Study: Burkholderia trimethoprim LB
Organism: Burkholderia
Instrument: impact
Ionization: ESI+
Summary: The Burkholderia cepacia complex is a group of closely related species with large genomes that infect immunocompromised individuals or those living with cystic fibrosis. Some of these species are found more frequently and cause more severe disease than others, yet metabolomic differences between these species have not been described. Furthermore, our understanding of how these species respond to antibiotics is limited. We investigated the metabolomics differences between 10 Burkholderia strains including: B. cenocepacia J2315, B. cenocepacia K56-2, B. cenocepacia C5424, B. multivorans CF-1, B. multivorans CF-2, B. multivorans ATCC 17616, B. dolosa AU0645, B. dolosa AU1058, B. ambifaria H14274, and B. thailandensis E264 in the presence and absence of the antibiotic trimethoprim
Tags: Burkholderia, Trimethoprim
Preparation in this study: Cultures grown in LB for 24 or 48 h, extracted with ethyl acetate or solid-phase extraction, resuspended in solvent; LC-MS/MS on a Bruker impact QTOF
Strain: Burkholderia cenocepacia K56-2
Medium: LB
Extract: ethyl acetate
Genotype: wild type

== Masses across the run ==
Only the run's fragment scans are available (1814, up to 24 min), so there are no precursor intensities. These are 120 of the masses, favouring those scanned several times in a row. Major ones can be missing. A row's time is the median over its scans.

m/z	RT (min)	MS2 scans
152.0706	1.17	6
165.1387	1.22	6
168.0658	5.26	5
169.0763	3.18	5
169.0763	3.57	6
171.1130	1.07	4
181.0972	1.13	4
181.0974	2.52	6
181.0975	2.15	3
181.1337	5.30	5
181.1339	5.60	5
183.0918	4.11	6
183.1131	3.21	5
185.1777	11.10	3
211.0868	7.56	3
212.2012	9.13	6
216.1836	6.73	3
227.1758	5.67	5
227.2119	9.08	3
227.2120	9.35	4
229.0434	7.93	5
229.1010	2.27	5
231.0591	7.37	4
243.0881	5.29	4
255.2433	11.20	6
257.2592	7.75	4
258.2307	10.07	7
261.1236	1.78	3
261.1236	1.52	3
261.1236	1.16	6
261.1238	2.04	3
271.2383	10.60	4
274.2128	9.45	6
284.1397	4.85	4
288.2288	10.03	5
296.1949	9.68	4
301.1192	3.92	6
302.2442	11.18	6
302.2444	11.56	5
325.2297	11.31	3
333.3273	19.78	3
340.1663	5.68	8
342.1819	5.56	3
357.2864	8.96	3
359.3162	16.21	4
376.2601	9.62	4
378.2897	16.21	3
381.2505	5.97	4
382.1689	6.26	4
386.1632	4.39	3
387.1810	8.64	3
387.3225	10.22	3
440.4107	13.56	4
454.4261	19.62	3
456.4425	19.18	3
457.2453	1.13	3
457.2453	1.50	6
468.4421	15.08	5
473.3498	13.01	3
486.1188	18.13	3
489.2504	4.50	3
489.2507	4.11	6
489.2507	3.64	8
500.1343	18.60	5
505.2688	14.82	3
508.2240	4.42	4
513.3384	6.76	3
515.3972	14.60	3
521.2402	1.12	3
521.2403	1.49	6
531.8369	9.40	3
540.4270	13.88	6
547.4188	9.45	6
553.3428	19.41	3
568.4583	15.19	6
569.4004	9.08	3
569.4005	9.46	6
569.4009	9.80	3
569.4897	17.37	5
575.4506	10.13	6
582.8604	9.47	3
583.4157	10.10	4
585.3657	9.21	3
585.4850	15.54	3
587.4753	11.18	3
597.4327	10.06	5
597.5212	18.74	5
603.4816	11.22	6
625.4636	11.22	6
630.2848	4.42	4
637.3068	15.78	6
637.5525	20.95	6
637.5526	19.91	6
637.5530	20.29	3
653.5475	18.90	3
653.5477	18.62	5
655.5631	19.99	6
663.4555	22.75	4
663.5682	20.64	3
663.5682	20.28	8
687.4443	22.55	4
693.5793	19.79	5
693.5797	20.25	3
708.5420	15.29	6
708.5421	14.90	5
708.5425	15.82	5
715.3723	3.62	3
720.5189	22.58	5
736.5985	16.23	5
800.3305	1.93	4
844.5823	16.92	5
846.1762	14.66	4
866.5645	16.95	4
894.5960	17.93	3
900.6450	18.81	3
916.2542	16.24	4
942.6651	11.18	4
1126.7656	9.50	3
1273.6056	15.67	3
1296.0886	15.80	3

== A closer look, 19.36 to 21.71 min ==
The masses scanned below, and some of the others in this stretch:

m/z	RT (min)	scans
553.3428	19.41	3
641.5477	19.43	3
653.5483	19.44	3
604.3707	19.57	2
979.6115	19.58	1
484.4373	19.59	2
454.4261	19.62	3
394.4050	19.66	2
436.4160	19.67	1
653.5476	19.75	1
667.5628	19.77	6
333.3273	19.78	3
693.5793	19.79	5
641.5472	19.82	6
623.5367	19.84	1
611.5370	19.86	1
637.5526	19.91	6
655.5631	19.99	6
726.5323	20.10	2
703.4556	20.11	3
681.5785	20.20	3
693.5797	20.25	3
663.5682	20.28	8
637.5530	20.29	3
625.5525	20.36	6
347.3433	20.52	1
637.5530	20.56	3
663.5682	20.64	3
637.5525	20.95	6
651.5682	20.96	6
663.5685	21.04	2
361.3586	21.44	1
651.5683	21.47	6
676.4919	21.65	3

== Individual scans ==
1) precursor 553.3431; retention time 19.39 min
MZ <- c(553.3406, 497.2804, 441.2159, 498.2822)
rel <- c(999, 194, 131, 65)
Tentative composition C36H45N2O3+. (p = 0.59).
Annotated peaks:
441.2159: C28H29N2O3+
497.2804: C32H37N2O3+ (loss of C4H8)
553.3406: C36H45N2O3+ (precursor)
Structure candidates for C36H44N2O3 [M+H]+, most likely first:
0.12 CCCCc1nn(C(C)C)c(COCc2ccccc2)c1Cc1ccc(-c2ccccc2C(=O)OC(C)(C)C)cc1
0.88 not listed

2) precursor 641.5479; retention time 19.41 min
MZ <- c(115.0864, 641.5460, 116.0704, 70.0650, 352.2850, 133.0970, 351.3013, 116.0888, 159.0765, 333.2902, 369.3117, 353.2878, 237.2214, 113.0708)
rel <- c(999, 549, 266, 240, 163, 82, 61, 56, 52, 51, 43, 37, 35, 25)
Likely formula C37H72N2O6 ([M+H]+, ion C37H73N2O6+). (p = 0.83). Likely class: Carboxylic acids and derivatives.
Annotated peaks:
70.0650: C4H8N+
115.0864: C5H11N2O+
116.0704: C5H10NO2+
133.0970: C5H13N2O2+
159.0765: C6H11N2O3+
333.2902: C21H37N2O+
352.2850: C21H38NO3+
369.3117: C21H41N2O3+
641.5460: C37H73N2O6+ (precursor)

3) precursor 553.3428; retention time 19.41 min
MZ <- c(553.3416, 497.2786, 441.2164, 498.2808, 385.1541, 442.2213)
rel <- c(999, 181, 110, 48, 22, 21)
Likely formula C32H51O4P ([M+Na]+, ion C32H51NaO4P+). Another ion of the same compound would help confirm this. (p = 0.87).
Annotated peaks:
385.1541: C20H27NaO4P+
441.2164: C24H35NaO4P+
497.2786: C28H43NaO4P+ (loss of C4H8)
553.3416: C32H51NaO4P+ (precursor)

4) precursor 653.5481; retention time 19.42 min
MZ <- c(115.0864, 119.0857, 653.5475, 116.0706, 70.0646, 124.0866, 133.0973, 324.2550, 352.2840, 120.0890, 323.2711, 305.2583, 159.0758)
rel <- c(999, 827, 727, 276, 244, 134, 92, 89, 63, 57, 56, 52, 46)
Likely formula C38H72N2O6 ([M+H]+, ion C38H73N2O6+). A better scan would help confirm this. (p = 0.78).
Annotated peaks:
70.0646: C4H8N+
115.0864: C5H11N2O+
116.0706: C5H10NO2+
119.0857: C9H11+
133.0973: C5H13N2O2+
159.0758: C6H11N2O3+
305.2583: C19H33N2O+
352.2840: C21H38NO3+
653.5475: C38H73N2O6+ (precursor)
Structure candidates for C38H72N2O6 [M+H]+, most likely first:
0.07 CCCCCCCCCCCC(CC(=O)NC(CCCN)C(=O)O)OC(=O)CC(O)CCCCCCCC1CC1CCCCCC (in silico)
0.04 CCCCCCCCCCCC(CC(=O)NC(CCCN)C(=O)O)OC(=O)C(O)CCCCCCCCC1CC1CCCCCC (in silico)
0.89 not listed

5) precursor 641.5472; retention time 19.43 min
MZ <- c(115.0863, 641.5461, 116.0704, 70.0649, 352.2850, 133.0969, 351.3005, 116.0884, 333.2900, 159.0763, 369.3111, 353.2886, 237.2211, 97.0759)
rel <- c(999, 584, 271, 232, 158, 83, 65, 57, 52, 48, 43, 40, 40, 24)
Likely formula C37H72N2O6 ([M+H]+, ion C37H73N2O6+). (p = 0.83).
Annotated peaks:
70.0649: C4H8N+
115.0863: C5H11N2O+
116.0704: C5H10NO2+
133.0969: C5H13N2O2+
159.0763: C6H11N2O3+
237.2211: C16H29O+
333.2900: C21H37N2O+
351.3005: C21H39N2O2+
352.2850: C21H38NO3+
369.3111: C21H41N2O3+
641.5461: C37H73N2O6+ (precursor)

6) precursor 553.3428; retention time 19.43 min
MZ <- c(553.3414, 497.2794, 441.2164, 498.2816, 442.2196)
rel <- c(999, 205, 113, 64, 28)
Likely formula C32H51O4P ([M+Na]+, ion C32H51NaO4P+). Another ion of the same compound would help confirm this. (p = 0.89).
Annotated peaks:
441.2164: C24H35NaO4P+
497.2794: C28H43NaO4P+ (loss of C4H8)
553.3414: C32H51NaO4P+ (precursor)

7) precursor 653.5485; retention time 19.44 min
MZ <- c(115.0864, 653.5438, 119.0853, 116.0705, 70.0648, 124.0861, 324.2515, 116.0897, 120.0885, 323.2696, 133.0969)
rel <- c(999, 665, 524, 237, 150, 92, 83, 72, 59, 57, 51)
Tentative composition C38H73N2O6+. A better scan would help confirm this. (p = 0.72).
Annotated peaks:
70.0648: C4H8N+
115.0864: C5H11N2O+
116.0705: C5H10NO2+
119.0853: C9H11+
133.0969: C5H13N2O2+
323.2696: C19H35N2O2+
653.5438: C38H73N2O6+ (precursor)

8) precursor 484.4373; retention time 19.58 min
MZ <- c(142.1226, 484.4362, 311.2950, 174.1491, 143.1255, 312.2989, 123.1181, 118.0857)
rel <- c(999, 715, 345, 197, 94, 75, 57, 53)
Tentative composition C29H58NO4+. (p = 0.82).
Annotated peaks:
118.0857: C5H12NO2+
142.1226: C8H16NO+
174.1491: C9H20NO2+
311.2950: C20H39O2+
484.4362: C29H58NO4+ (precursor)

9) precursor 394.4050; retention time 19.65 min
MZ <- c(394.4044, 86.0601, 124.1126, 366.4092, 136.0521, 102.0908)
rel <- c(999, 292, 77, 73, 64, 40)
The ion is C26H52NO+. (p = 0.97).
Annotated peaks:
86.0601: C4H8NO+
102.0908: C5H12NO+
124.1126: C8H14N+
366.4092: C25H52N+ (loss of CO)
394.4044: C26H52NO+ (precursor)
Structure candidates for C26H51NO [M+H]+, most likely first:
0.19 N-docosyl-2-methylprop-2-enamide, C=C(C)C(=O)NCCCCCCCCCCCCCCCCCCCCCC
0.06 1-docosylpyrrolidin-2-one, CCCCCCCCCCCCCCCCCCCCCCN1CCCC1=O
0.75 not listed

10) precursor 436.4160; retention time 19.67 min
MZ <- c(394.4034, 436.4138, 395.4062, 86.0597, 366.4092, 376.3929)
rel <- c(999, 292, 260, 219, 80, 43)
Tentative composition C28H54NO2+. Another ion of the same compound would help confirm this. (p = 0.78).
Annotated peaks:
86.0597: C4H8NO+
366.4092: C25H52N+ (loss of C3H2O2)
376.3929: C26H50N+ (loss of C2H4O2)
394.4034: C26H52NO+ (loss of C2H2O)
436.4138: C28H54NO2+ (precursor)

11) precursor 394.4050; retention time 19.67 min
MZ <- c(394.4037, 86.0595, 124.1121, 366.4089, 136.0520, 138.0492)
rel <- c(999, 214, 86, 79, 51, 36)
The ion is C26H52NO+. (p = 0.95).
Annotated peaks:
86.0595: C4H8NO+
124.1121: C8H14N+
366.4089: C25H52N+ (loss of CO)
394.4037: C26H52NO+ (precursor)

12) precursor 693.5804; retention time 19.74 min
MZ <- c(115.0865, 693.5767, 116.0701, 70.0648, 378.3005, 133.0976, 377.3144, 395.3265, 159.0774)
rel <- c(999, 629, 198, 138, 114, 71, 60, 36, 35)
Likely formula C41H76N2O6 ([M+H]+, ion C41H77N2O6+). (p = 0.95).
Annotated peaks:
70.0648: C4H8N+
115.0865: C5H11N2O+
116.0701: C5H10NO2+
133.0976: C5H13N2O2+
377.3144: C23H41N2O2+
378.3005: C23H40NO3+
693.5767: C41H77N2O6+ (precursor)

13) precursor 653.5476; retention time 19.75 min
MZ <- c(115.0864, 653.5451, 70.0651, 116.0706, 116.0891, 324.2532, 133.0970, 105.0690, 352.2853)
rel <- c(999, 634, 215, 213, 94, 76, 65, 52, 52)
Likely formula C38H72N2O6 ([M+H]+, ion C38H73N2O6+). (p = 0.99). Likely class: Carboxylic acids and derivatives.
Annotated peaks:
70.0651: C4H8N+
105.0690: C8H9+
115.0864: C5H11N2O+
116.0706: C5H10NO2+
133.0970: C5H13N2O2+
324.2532: C19H34NO3+
653.5451: C38H73N2O6+ (precursor)
Structure candidates for C38H72N2O6 [M+H]+, most likely first:
0.10 CCCCCCCCCCCC(CC(=O)NC(CCCN)C(=O)O)OC(=O)CC(O)CCCCCCCC1CC1CCCCCC (in silico)
0.05 CCCCCCCCCCCC(CC(=O)NC(CCCN)C(=O)O)OC(=O)C(O)CCCCCCCCC1CC1CCCCCC (in silico)
0.85 not listed

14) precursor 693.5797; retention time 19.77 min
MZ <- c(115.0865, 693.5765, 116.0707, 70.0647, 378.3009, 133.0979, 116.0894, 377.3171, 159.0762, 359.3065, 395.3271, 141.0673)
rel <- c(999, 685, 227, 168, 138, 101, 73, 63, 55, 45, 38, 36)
Likely formula C41H76N2O6 ([M+H]+, ion C41H77N2O6+). (p = 0.95).
Annotated peaks:
70.0647: C4H8N+
115.0865: C5H11N2O+
116.0707: C5H10NO2+
133.0979: C5H13N2O2+
159.0762: C6H11N2O3+
693.5765: C41H77N2O6+ (precursor)

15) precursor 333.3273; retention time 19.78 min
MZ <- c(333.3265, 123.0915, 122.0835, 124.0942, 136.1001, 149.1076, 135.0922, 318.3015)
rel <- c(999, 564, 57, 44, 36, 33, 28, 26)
The ion is C22H41N2+. (p = 0.99).
Annotated peaks:
122.0835: C7H10N2+•
123.0915: C7H11N2+
135.0922: C8H11N2+
149.1076: C9H13N2+
333.3265: C22H41N2+ (precursor)

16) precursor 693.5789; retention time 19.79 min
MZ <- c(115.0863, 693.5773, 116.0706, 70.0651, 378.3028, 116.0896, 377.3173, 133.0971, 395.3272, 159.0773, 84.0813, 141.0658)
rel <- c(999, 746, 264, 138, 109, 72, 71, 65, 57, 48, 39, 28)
Likely formula C41H76N2O6 ([M+H]+, ion C41H77N2O6+). (p = 0.95).
Annotated peaks:
70.0651: C4H8N+
115.0863: C5H11N2O+
116.0706: C5H10NO2+
133.0971: C5H13N2O2+
378.3028: C26H38N2+•
395.3272: C23H43N2O3+
693.5773: C41H77N2O6+ (precursor)

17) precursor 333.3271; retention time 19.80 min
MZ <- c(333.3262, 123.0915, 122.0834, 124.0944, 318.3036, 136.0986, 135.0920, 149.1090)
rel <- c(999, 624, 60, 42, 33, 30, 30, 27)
The ion is C22H41N2+. (p = 0.99).
Annotated peaks:
123.0915: C7H11N2+
135.0920: C8H11N2+
333.3262: C22H41N2+ (precursor)

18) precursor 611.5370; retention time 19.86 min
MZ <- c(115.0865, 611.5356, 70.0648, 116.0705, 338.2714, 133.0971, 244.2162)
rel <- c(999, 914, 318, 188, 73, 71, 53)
Likely formula C36H70N2O5 ([M+H]+, ion C36H71N2O5+). (p = 0.98).
Annotated peaks:
70.0648: C4H8N+
115.0865: C5H11N2O+
116.0705: C5H10NO2+
133.0971: C5H13N2O2+
611.5356: C36H71N2O5+ (precursor)
Structure candidates for C36H70N2O5 [M+H]+, most likely first:
0.09 CCCCCCCCCCCCCCCC(=O)OC(CCCCCCC)CCCCCCC(=O)NC(CCCN)C(=O)O
0.06 CCCCCCCCCCCCCCCC(=O)OC(CCCCCCCCCCCC)CC(=O)NC(CCCN)C(=O)O (in silico)
0.85 not listed

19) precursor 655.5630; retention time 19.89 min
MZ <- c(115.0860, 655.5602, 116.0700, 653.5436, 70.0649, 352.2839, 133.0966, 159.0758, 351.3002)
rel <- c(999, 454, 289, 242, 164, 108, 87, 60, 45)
The ion is C38H75N2O6+. (p = 0.97).
Annotated peaks:
70.0649: C4H8N+
115.0860: C5H11N2O+
116.0700: C5H10NO2+
133.0966: C5H13N2O2+
159.0758: C6H11N2O3+
351.3002: C21H39N2O2+
352.2839: C21H38NO3+
655.5602: C38H75N2O6+ (precursor)

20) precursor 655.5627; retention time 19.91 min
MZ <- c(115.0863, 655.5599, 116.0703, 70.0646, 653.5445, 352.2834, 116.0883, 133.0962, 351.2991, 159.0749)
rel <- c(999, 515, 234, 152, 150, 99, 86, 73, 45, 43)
Likely formula C38H74N2O6 ([M+H]+, ion C38H75N2O6+). (p = 0.96). Likely class: Carboxylic acids and derivatives.
Annotated peaks:
70.0646: C4H8N+
115.0863: C5H11N2O+
116.0703: C5H10NO2+
133.0962: C5H13N2O2+
351.2991: C21H39N2O2+
352.2834: C21H38NO3+
655.5599: C38H75N2O6+ (precursor)
Structure candidates for C38H74N2O6 [M+H]+, most likely first:
0.07 CC(C)CCCCCCCCCCCC(O)CC(=O)OC(CCCCCCCCCCC(C)C)CC(=O)NC(CCCN)C(=O)O (in silico)
0.04 CC(C)CCCCCCCCCCCC(O)CC(=O)NCCCC(NC(=O)CC(O)CCCCCCCCCCC(C)C)C(=O)O (in silico)
0.89 not listed

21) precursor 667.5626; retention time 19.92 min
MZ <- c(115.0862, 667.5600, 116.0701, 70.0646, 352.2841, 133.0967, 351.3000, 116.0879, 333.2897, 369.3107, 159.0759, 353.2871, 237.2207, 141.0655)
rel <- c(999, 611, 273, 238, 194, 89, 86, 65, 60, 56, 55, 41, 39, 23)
Likely formula C39H74N2O6 ([M+H]+, ion C39H75N2O6+). (p = 0.88). Likely class: Carboxylic acids and derivatives.
Annotated peaks:
70.0646: C4H8N+
115.0862: C5H11N2O+
116.0701: C5H10NO2+
133.0967: C5H13N2O2+
159.0759: C6H11N2O3+
333.2897: C21H37N2O+
351.3000: C21H39N2O2+
352.2841: C21H38NO3+
369.3107: C21H41N2O3+
667.5600: C39H75N2O6+ (precursor)
Structure candidates for C39H74N2O6 [M+H]+, most likely first:
0.11 CCCCCCC=CCCCCCCCC(O)CC(=O)OC(CCCCCCCCCCCCC)CC(=O)NC(CCCN)C(=O)O (in silico)
0.89 not listed

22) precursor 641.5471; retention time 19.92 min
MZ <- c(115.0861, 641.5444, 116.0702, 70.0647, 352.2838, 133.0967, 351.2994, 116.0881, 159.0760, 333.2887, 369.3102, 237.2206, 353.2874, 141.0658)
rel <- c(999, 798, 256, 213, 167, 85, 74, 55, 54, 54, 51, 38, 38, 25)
Likely formula C37H72N2O6 ([M+H]+, ion C37H73N2O6+). (p = 0.83).
Annotated peaks:
70.0647: C4H8N+
115.0861: C5H11N2O+
116.0702: C5H10NO2+
133.0967: C5H13N2O2+
159.0760: C6H11N2O3+
333.2887: C21H37N2O+
351.2994: C21H39N2O2+
352.2838: C21H38NO3+
369.3102: C21H41N2O3+
641.5444: C37H73N2O6+ (precursor)

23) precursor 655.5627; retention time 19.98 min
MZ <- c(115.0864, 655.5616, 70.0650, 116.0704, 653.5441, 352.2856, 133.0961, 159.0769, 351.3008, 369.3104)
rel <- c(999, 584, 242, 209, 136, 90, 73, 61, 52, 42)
Likely formula C38H74N2O6 ([M+H]+, ion C38H75N2O6+). (p = 0.96).
Annotated peaks:
70.0650: C4H8N+
115.0864: C5H11N2O+
116.0704: C5H10NO2+
133.0961: C5H13N2O2+
159.0769: C6H11N2O3+
351.3008: C21H39N2O2+
369.3104: C21H41N2O3+
655.5616: C38H75N2O6+ (precursor)
Structure candidates for C38H74N2O6 [M+H]+, most likely first:
0.07 CC(C)CCCCCCCCCCCC(O)CC(=O)OC(CCCCCCCCCCC(C)C)CC(=O)NC(CCCN)C(=O)O (in silico)
0.04 CC(C)CCCCCCCCCCCC(O)CC(=O)NCCCC(NC(=O)CC(O)CCCCCCCCCCC(C)C)C(=O)O (in silico)
0.89 not listed

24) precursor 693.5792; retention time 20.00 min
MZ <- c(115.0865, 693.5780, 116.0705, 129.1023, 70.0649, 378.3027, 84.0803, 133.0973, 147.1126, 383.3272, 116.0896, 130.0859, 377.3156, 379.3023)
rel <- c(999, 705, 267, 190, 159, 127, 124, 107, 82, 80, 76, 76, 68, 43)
Likely formula C41H76N2O6 ([M+H]+, ion C41H77N2O6+). (p = 0.92).
Annotated peaks:
70.0649: C4H8N+
84.0803: C5H10N+
115.0865: C5H11N2O+
116.0705: C5H10NO2+
129.1023: C6H13N2O+
130.0859: C6H12NO2+
133.0973: C5H13N2O2+
147.1126: C6H15N2O2+
377.3156: C23H41N2O2+
378.3027: C26H38N2+•
383.3272: C22H43N2O3+
693.5780: C41H77N2O6+ (precursor)

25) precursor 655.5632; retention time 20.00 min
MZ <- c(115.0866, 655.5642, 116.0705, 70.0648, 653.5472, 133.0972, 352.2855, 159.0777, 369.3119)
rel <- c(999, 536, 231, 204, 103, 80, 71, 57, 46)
Likely formula C38H74N2O6 ([M+H]+, ion C38H75N2O6+). (p = 0.96).
Annotated peaks:
70.0648: C4H8N+
115.0866: C5H11N2O+
116.0705: C5H10NO2+
133.0972: C5H13N2O2+
655.5642: C38H75N2O6+ (precursor)
Structure candidates for C38H74N2O6 [M+H]+, most likely first:
0.07 CC(C)CCCCCCCCCCCC(O)CC(=O)OC(CCCCCCCCCCC(C)C)CC(=O)NC(CCCN)C(=O)O (in silico)
0.04 CC(C)CCCCCCCCCCCC(O)CC(=O)NCCCC(NC(=O)CC(O)CCCCCCCCCCC(C)C)C(=O)O (in silico)
0.89 not listed

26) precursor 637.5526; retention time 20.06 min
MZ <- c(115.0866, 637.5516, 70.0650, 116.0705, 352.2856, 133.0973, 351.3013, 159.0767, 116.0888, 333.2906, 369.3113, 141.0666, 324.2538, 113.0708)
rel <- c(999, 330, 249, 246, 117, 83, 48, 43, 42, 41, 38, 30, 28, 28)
Comes out with scan 20, and the two masses fit one molecule, C38H74N2O6, as [M+H]+ there and [M+H-H2O]+ here. That would make the ion C38H73N2O5+.
Annotated peaks:
70.0650: C4H8N+
115.0866: C5H11N2O+
116.0705: C5H10NO2+
133.0973: C5H13N2O2+
159.0767: C6H11N2O3+
333.2906: C21H37N2O+
637.5516: C38H73N2O5+ (precursor)
Structure candidates for C38H72N2O5 [M+H]+, most likely first:
0.10 CCCCCCCCCC=CCCCCCCCC(=O)OC(CCCCCC)CCCCCCC(=O)NC(CCCN)C(=O)O
0.08 CCCCCCCC=CCCCCCCCC(=O)OC(CCCCCCCC)CCCCCCC(=O)NC(CCCN)C(=O)O
0.05 CCCCCCCCCCCC(CC(=O)NC(CCCN)C(=O)O)OC(=O)CCCCCCCCCC1CC1CCCCCC (in silico)
0.77 not listed

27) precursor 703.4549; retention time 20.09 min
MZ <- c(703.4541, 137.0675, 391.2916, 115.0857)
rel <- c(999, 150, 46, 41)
Tentative composition C42H64NaO7+. A better scan would help confirm this.

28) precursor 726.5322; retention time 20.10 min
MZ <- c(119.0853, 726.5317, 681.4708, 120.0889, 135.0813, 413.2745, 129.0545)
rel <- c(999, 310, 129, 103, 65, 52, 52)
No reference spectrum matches. No formula scored well. Losses from the precursor: C2H7N to 681.4708. By mass alone: 129.0545 C6H9O3+, 119.0853 C9H11+.

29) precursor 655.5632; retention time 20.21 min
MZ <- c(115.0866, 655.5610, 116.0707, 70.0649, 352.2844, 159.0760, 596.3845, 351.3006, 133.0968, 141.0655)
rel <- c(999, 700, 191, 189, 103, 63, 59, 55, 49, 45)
Likely formula C38H74N2O6 ([M+H]+, ion C38H75N2O6+). (p = 0.92). Likely class: Carboxylic acids and derivatives.
Annotated peaks:
70.0649: C4H8N+
115.0866: C5H11N2O+
116.0707: C5H10NO2+
133.0968: C5H13N2O2+
141.0655: C6H9N2O2+
159.0760: C6H11N2O3+
351.3006: C21H39N2O2+
352.2844: C21H38NO3+
655.5610: C38H75N2O6+ (precursor)
Structure candidates for C38H74N2O6 [M+H]+, most likely first:
0.09 CC(C)CCCCCCCCCCCC(CC(=O)NC(CCCN)C(=O)O)OC(=O)CC(O)CCCCCCCCCCC(C)C (in silico)
0.03 CC(C)CCCCCCCCCCCC(O)CC(=O)NC(CCCNC(=O)CC(O)CCCCCCCCCCC(C)C)C(=O)O (in silico)
0.88 not listed

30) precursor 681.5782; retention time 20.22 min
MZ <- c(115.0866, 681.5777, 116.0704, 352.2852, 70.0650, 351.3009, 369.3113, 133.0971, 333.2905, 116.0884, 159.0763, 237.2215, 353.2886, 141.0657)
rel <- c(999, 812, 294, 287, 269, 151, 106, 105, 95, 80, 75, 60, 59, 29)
[M+H]+ of C40H76N2O6; a weak lead is CCCCCCCCCCCCCC(CC(=O)NC(CCCN)C(=O)O)OC(=O)CC(O)CCCCCCCC1CC1CCCCCC or something close to it. (p = 0.53).
Annotated peaks:
70.0650: C4H8N+
115.0866: C5H11N2O+
116.0704: C5H10NO2+
133.0971: C5H13N2O2+
159.0763: C6H11N2O3+
237.2215: C16H29O+
333.2905: C21H37N2O+
351.3009: C21H39N2O2+
352.2852: C21H38NO3+
369.3113: C21H41N2O3+
681.5777: C40H77N2O6+ (precursor)

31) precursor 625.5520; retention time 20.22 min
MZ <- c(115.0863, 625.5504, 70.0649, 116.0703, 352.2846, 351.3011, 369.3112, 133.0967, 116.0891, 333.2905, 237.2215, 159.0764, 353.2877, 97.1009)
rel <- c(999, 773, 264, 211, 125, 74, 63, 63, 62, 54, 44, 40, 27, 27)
[M+H]+ of C37H72N2O5; a weak lead is CCCCCCCCCCCCCCCC(=O)OC(CCCCCCCCCCCCC)CC(=O)NC(CCCN)C(=O)O or something close to it. (p = 0.52). Likely class: Carboxylic acids and derivatives.
Annotated peaks:
70.0649: C4H8N+
115.0863: C5H11N2O+
116.0703: C5H10NO2+
133.0967: C5H13N2O2+
237.2215: C16H29O+
333.2905: C21H37N2O+
351.3011: C21H39N2O2+
352.2846: C21H38NO3+
369.3112: C21H41N2O3+
625.5504: C37H73N2O5+ (precursor)
Structure candidates for C37H72N2O5 [M+H]+, most likely first:
0.42 CCCCCCCCCCCCCCCC(=O)OC(CCCCCCCCCCCCC)CC(=O)NC(CCCN)C(=O)O
0.04 CCCCCCCCCCCCCCCC(=O)OC(CCCCCCCC)CCCCCCC(=O)NC(CCCN)C(=O)O
0.54 not listed

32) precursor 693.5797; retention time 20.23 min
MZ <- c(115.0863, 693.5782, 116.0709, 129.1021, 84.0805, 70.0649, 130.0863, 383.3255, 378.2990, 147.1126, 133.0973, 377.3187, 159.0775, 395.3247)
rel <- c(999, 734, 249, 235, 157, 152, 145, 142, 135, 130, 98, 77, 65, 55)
Likely formula C41H76N2O6 ([M+H]+, ion C41H77N2O6+). (p = 0.91).
Annotated peaks:
70.0649: C4H8N+
84.0805: C5H10N+
115.0863: C5H11N2O+
116.0709: C5H10NO2+
129.1021: C6H13N2O+
130.0863: C6H12NO2+
133.0973: C5H13N2O2+
147.1126: C6H15N2O2+
377.3187: C28H41+
378.2990: C23H40NO3+
383.3255: C22H43N2O3+
693.5782: C41H77N2O6+ (precursor)

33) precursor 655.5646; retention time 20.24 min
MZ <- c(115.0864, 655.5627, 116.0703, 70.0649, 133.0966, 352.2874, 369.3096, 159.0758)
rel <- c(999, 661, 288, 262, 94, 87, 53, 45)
Likely formula C38H74N2O6 ([M+H]+, ion C38H75N2O6+). (p = 0.96).
Annotated peaks:
70.0649: C4H8N+
115.0864: C5H11N2O+
116.0703: C5H10NO2+
133.0966: C5H13N2O2+
159.0758: C6H11N2O3+
369.3096: C21H41N2O3+
655.5627: C38H75N2O6+ (precursor)
Structure candidates for C38H74N2O6 [M+H]+, most likely first:
0.07 CC(C)CCCCCCCCCCCC(O)CC(=O)OC(CCCCCCCCCCC(C)C)CC(=O)NC(CCCN)C(=O)O (in silico)
0.04 CC(C)CCCCCCCCCCCC(O)CC(=O)NCCCC(NC(=O)CC(O)CCCCCCCCCCC(C)C)C(=O)O (in silico)
0.89 not listed

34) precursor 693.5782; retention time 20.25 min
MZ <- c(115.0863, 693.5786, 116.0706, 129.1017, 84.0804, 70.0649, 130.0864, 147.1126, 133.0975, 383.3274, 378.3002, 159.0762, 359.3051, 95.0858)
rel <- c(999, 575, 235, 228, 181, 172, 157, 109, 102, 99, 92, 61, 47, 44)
Likely formula C41H76N2O6 ([M+H]+, ion C41H77N2O6+). (p = 0.90).
Annotated peaks:
70.0649: C4H8N+
84.0804: C5H10N+
95.0858: C7H11+
115.0863: C5H11N2O+
116.0706: C5H10NO2+
129.1017: C6H13N2O+
130.0864: C6H12NO2+
133.0975: C5H13N2O2+
147.1126: C6H15N2O2+
159.0762: C6H11N2O3+
359.3051: C23H39N2O+
378.3002: C23H40NO3+
383.3274: C22H43N2O3+
693.5786: C41H77N2O6+ (precursor)

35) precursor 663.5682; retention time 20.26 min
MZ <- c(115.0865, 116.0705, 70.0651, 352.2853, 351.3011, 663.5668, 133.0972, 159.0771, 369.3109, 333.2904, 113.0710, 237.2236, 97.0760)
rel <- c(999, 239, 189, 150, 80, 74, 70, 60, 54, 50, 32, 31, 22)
Likely formula C40H74N2O5 ([M+H]+, ion C40H75N2O5+). (p = 0.95).
Annotated peaks:
70.0651: C4H8N+
115.0865: C5H11N2O+
116.0705: C5H10NO2+
133.0972: C5H13N2O2+
159.0771: C6H11N2O3+
333.2904: C21H37N2O+
351.3011: C21H39N2O2+
369.3109: C21H41N2O3+
663.5668: C40H75N2O5+ (precursor)
Structure candidates for C40H74N2O5 [M+H]+, most likely first:
0.08 CCCCCCCC=CCCCCCCCC(=O)OC(C=CCCCCCCCC)CCCCCCC(=O)NC(CCCN)C(=O)O
0.04 CCCCCC=CCC=CCCCCCCCC(=O)OC(CCCCCCCC)CCCCCCCC(=O)NC(CCCN)C(=O)O
0.03 CCCCCC=CCC=CCCCCCCCCCCCC(=O)OC(CCCCCC)CCCCCC(=O)NC(CCCN)C(=O)O
0.85 not listed

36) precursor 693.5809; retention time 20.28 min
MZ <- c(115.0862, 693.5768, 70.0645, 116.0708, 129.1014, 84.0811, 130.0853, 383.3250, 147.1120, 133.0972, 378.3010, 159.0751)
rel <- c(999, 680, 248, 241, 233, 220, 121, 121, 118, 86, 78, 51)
Likely formula C41H76N2O6 ([M+H]+, ion C41H77N2O6+). (p = 0.90).
Annotated peaks:
70.0645: C4H8N+
84.0811: C5H10N+
115.0862: C5H11N2O+
116.0708: C5H10NO2+
129.1014: C6H13N2O+
130.0853: C6H12NO2+
133.0972: C5H13N2O2+
147.1120: C6H15N2O2+
383.3250: C22H43N2O3+
693.5768: C41H77N2O6+ (precursor)

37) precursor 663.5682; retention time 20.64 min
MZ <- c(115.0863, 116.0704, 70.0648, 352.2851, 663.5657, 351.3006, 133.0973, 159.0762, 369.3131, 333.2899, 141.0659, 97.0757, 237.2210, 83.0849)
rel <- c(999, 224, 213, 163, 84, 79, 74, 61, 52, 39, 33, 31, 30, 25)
The ion is C40H75N2O5+. (p = 0.99).
Annotated peaks:
70.0648: C4H8N+
115.0863: C5H11N2O+
116.0704: C5H10NO2+
133.0973: C5H13N2O2+
159.0762: C6H11N2O3+
351.3006: C21H39N2O2+
352.2851: C21H38NO3+
663.5657: C40H75N2O5+ (precursor)

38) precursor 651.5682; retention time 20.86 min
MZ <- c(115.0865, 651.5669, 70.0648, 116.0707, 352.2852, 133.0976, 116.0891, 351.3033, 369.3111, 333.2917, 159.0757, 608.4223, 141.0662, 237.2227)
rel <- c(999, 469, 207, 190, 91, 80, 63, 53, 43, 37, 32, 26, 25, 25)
Likely formula C39H74N2O5 ([M+H]+, ion C39H75N2O5+). (p = 0.95).
Annotated peaks:
70.0648: C4H8N+
115.0865: C5H11N2O+
116.0707: C5H10NO2+
133.0976: C5H13N2O2+
351.3033: C26H39+
352.2852: C21H38NO3+
369.3111: C21H41N2O3+
651.5669: C39H75N2O5+ (precursor)
Structure candidates for C39H74N2O5 [M+H]+, most likely first:
0.09 CCCCCCCCC=CCCCCCCCC(=O)OC(CCCCCCCCCCCCC)CC(=O)NC(CCCN)C(=O)O (in silico)
0.07 CCCCCCCCC=CCCCCCCCC(=O)OC(CCCCCCCC)CCCCCCC(=O)NC(CCCN)C(=O)O
0.84 not listed

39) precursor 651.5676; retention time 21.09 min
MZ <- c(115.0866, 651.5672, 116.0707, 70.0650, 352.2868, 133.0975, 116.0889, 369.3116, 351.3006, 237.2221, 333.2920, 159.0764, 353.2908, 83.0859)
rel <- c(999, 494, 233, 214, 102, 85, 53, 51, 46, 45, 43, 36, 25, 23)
Likely formula C39H74N2O5 ([M+H]+, ion C39H75N2O5+). (p = 0.97). Likely class: Carboxylic acids and derivatives.
Annotated peaks:
70.0650: C4H8N+
115.0866: C5H11N2O+
116.0707: C5H10NO2+
133.0975: C5H13N2O2+
351.3006: C21H39N2O2+
352.2868: C24H36N2+•
369.3116: C21H41N2O3+
651.5672: C39H75N2O5+ (precursor)
Structure candidates for C39H74N2O5 [M+H]+, most likely first:
0.12 CCCCCCCCC=CCCCCCCCC(=O)OC(CCCCCCCCCCCCC)CC(=O)NC(CCCN)C(=O)O (in silico)
0.08 CCCCCCCCC=CCCCCCCCC(=O)OC(CCCCCCCC)CCCCCCC(=O)NC(CCCN)C(=O)O
0.05 CCCCCCC=CCCCCCCCC(=O)OC(CCCCCCCCC)CCCCCCCC(=O)NC(CCCN)C(=O)O
0.75 not listed

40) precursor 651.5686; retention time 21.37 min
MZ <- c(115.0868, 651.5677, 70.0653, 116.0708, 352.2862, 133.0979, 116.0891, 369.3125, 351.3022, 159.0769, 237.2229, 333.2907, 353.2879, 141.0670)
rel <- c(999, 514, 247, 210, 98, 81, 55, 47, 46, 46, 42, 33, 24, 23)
Likely formula C39H74N2O5 ([M+H]+, ion C39H75N2O5+). (p = 0.97). Likely class: Carboxylic acids and derivatives.
Annotated peaks:
70.0653: C4H8N+
115.0868: C5H11N2O+
116.0708: C5H10NO2+
159.0769: C6H11N2O3+
651.5677: C39H75N2O5+ (precursor)
Structure candidates for C39H74N2O5 [M+H]+, most likely first:
0.12 CCCCCCCCC=CCCCCCCCC(=O)OC(CCCCCCCCCCCCC)CC(=O)NC(CCCN)C(=O)O (in silico)
0.08 CCCCCCCCC=CCCCCCCCC(=O)OC(CCCCCCCC)CCCCCCC(=O)NC(CCCN)C(=O)O
0.05 CCCCCCC=CCCCCCCCC(=O)OC(CCCCCCCCC)CCCCCCCC(=O)NC(CCCN)C(=O)O
0.75 not listed

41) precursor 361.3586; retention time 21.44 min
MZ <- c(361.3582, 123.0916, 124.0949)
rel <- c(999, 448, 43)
Likely formula C24H45N2 ([M]+, ion C24H45N2+). (p = 0.89).
Annotated peaks:
123.0916: C7H11N2+
361.3582: C24H45N2+ (precursor)
Structure candidates for C24H45N2 [M]+, most likely first:
0.20 CCCCCCCCCCCCCCCCC[n+]1ccc(N(C)C)cc1 (in silico)
0.80 not listed

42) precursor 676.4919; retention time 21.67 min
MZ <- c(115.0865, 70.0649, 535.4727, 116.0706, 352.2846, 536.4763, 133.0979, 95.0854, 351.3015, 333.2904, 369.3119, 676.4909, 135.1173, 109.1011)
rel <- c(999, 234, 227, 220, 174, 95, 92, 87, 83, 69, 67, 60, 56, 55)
Tentative composition C36H71NO8P+. A better scan would help confirm this. Much of the strong signal is not assigned to this ion.

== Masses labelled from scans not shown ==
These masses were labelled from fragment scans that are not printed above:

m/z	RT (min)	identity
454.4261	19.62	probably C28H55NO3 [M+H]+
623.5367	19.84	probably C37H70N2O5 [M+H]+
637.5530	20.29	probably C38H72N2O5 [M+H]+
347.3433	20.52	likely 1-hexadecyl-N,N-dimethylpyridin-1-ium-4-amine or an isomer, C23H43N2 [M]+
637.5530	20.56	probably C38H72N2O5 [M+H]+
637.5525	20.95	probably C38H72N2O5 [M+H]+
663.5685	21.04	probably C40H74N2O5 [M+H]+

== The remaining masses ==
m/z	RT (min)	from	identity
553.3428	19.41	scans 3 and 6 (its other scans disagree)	probably C32H51O4P [M+Na]+
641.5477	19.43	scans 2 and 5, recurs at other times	probably C37H72N2O6 [M+H]+ (perhaps background, or a peak's tail)
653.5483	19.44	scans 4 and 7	probably C38H72N2O6 [M+H]+
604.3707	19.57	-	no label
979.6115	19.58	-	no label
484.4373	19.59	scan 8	tentatively C29H58NO4+
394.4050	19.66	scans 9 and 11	C26H52NO+
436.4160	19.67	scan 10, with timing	probably [M+H-H2O]+ of the molecule that gives 454.4261 (C28H55NO3)
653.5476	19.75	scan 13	probably C38H72N2O6 [M+H]+
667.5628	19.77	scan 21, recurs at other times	probably C39H74N2O6 [M+H]+ (perhaps background, or a peak's tail)
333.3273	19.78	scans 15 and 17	C22H41N2+
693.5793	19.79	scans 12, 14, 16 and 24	probably C41H76N2O6 [M+H]+
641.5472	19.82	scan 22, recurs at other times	probably C37H72N2O6 [M+H]+ (perhaps background, or a peak's tail)
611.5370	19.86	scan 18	probably C36H70N2O5 [M+H]+
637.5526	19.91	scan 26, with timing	probably [M+H-H2O]+ of the molecule that gives 655.5631 (C38H74N2O6)
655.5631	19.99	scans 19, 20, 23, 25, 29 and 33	probably C38H74N2O6 [M+H]+
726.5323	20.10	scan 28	no label
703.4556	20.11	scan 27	tentatively C42H64NaO7+
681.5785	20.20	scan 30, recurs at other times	tentatively CCCCCCCCCCCCCC(CC(=O)NC(CCCN)C(=O)O)OC(=O)CC(O)CCCCCCCC1CC1CCCCCC or an isomer, C40H76N2O6 [M+H]+ (perhaps background, or a peak's tail)
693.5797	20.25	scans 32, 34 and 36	probably C41H76N2O6 [M+H]+
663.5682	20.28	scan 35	probably C40H74N2O5 [M+H]+
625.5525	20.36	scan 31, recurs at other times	tentatively CCCCCCCCCCCCCCCC(=O)OC(CCCCCCCCCCCCC)CC(=O)NC(CCCN)C(=O)O or an isomer, C37H72N2O5 [M+H]+ (perhaps background, or a peak's tail)
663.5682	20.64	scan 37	C40H75N2O5+
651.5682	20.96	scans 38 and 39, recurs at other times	probably C39H74N2O5 [M+H]+ (perhaps background, or a peak's tail)
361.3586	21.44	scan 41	probably C24H45N2 [M]+
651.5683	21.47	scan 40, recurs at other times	probably C39H74N2O5 [M+H]+ (perhaps background, or a peak's tail)
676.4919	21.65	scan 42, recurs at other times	tentatively C36H71NO8P+ (the spectrum may be mixed) (perhaps background, or a peak's tail)

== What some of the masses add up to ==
- At 19.62 min, 2 masses probably come from one molecule, C28H55NO3: 454.4261 [M+H]+ and 436.4160 [M+H-H2O]+.
- At 19.99 min, 2 masses probably come from one molecule, C38H74N2O6: 655.5631 [M+H]+ and 637.5526 [M+H-H2O]+.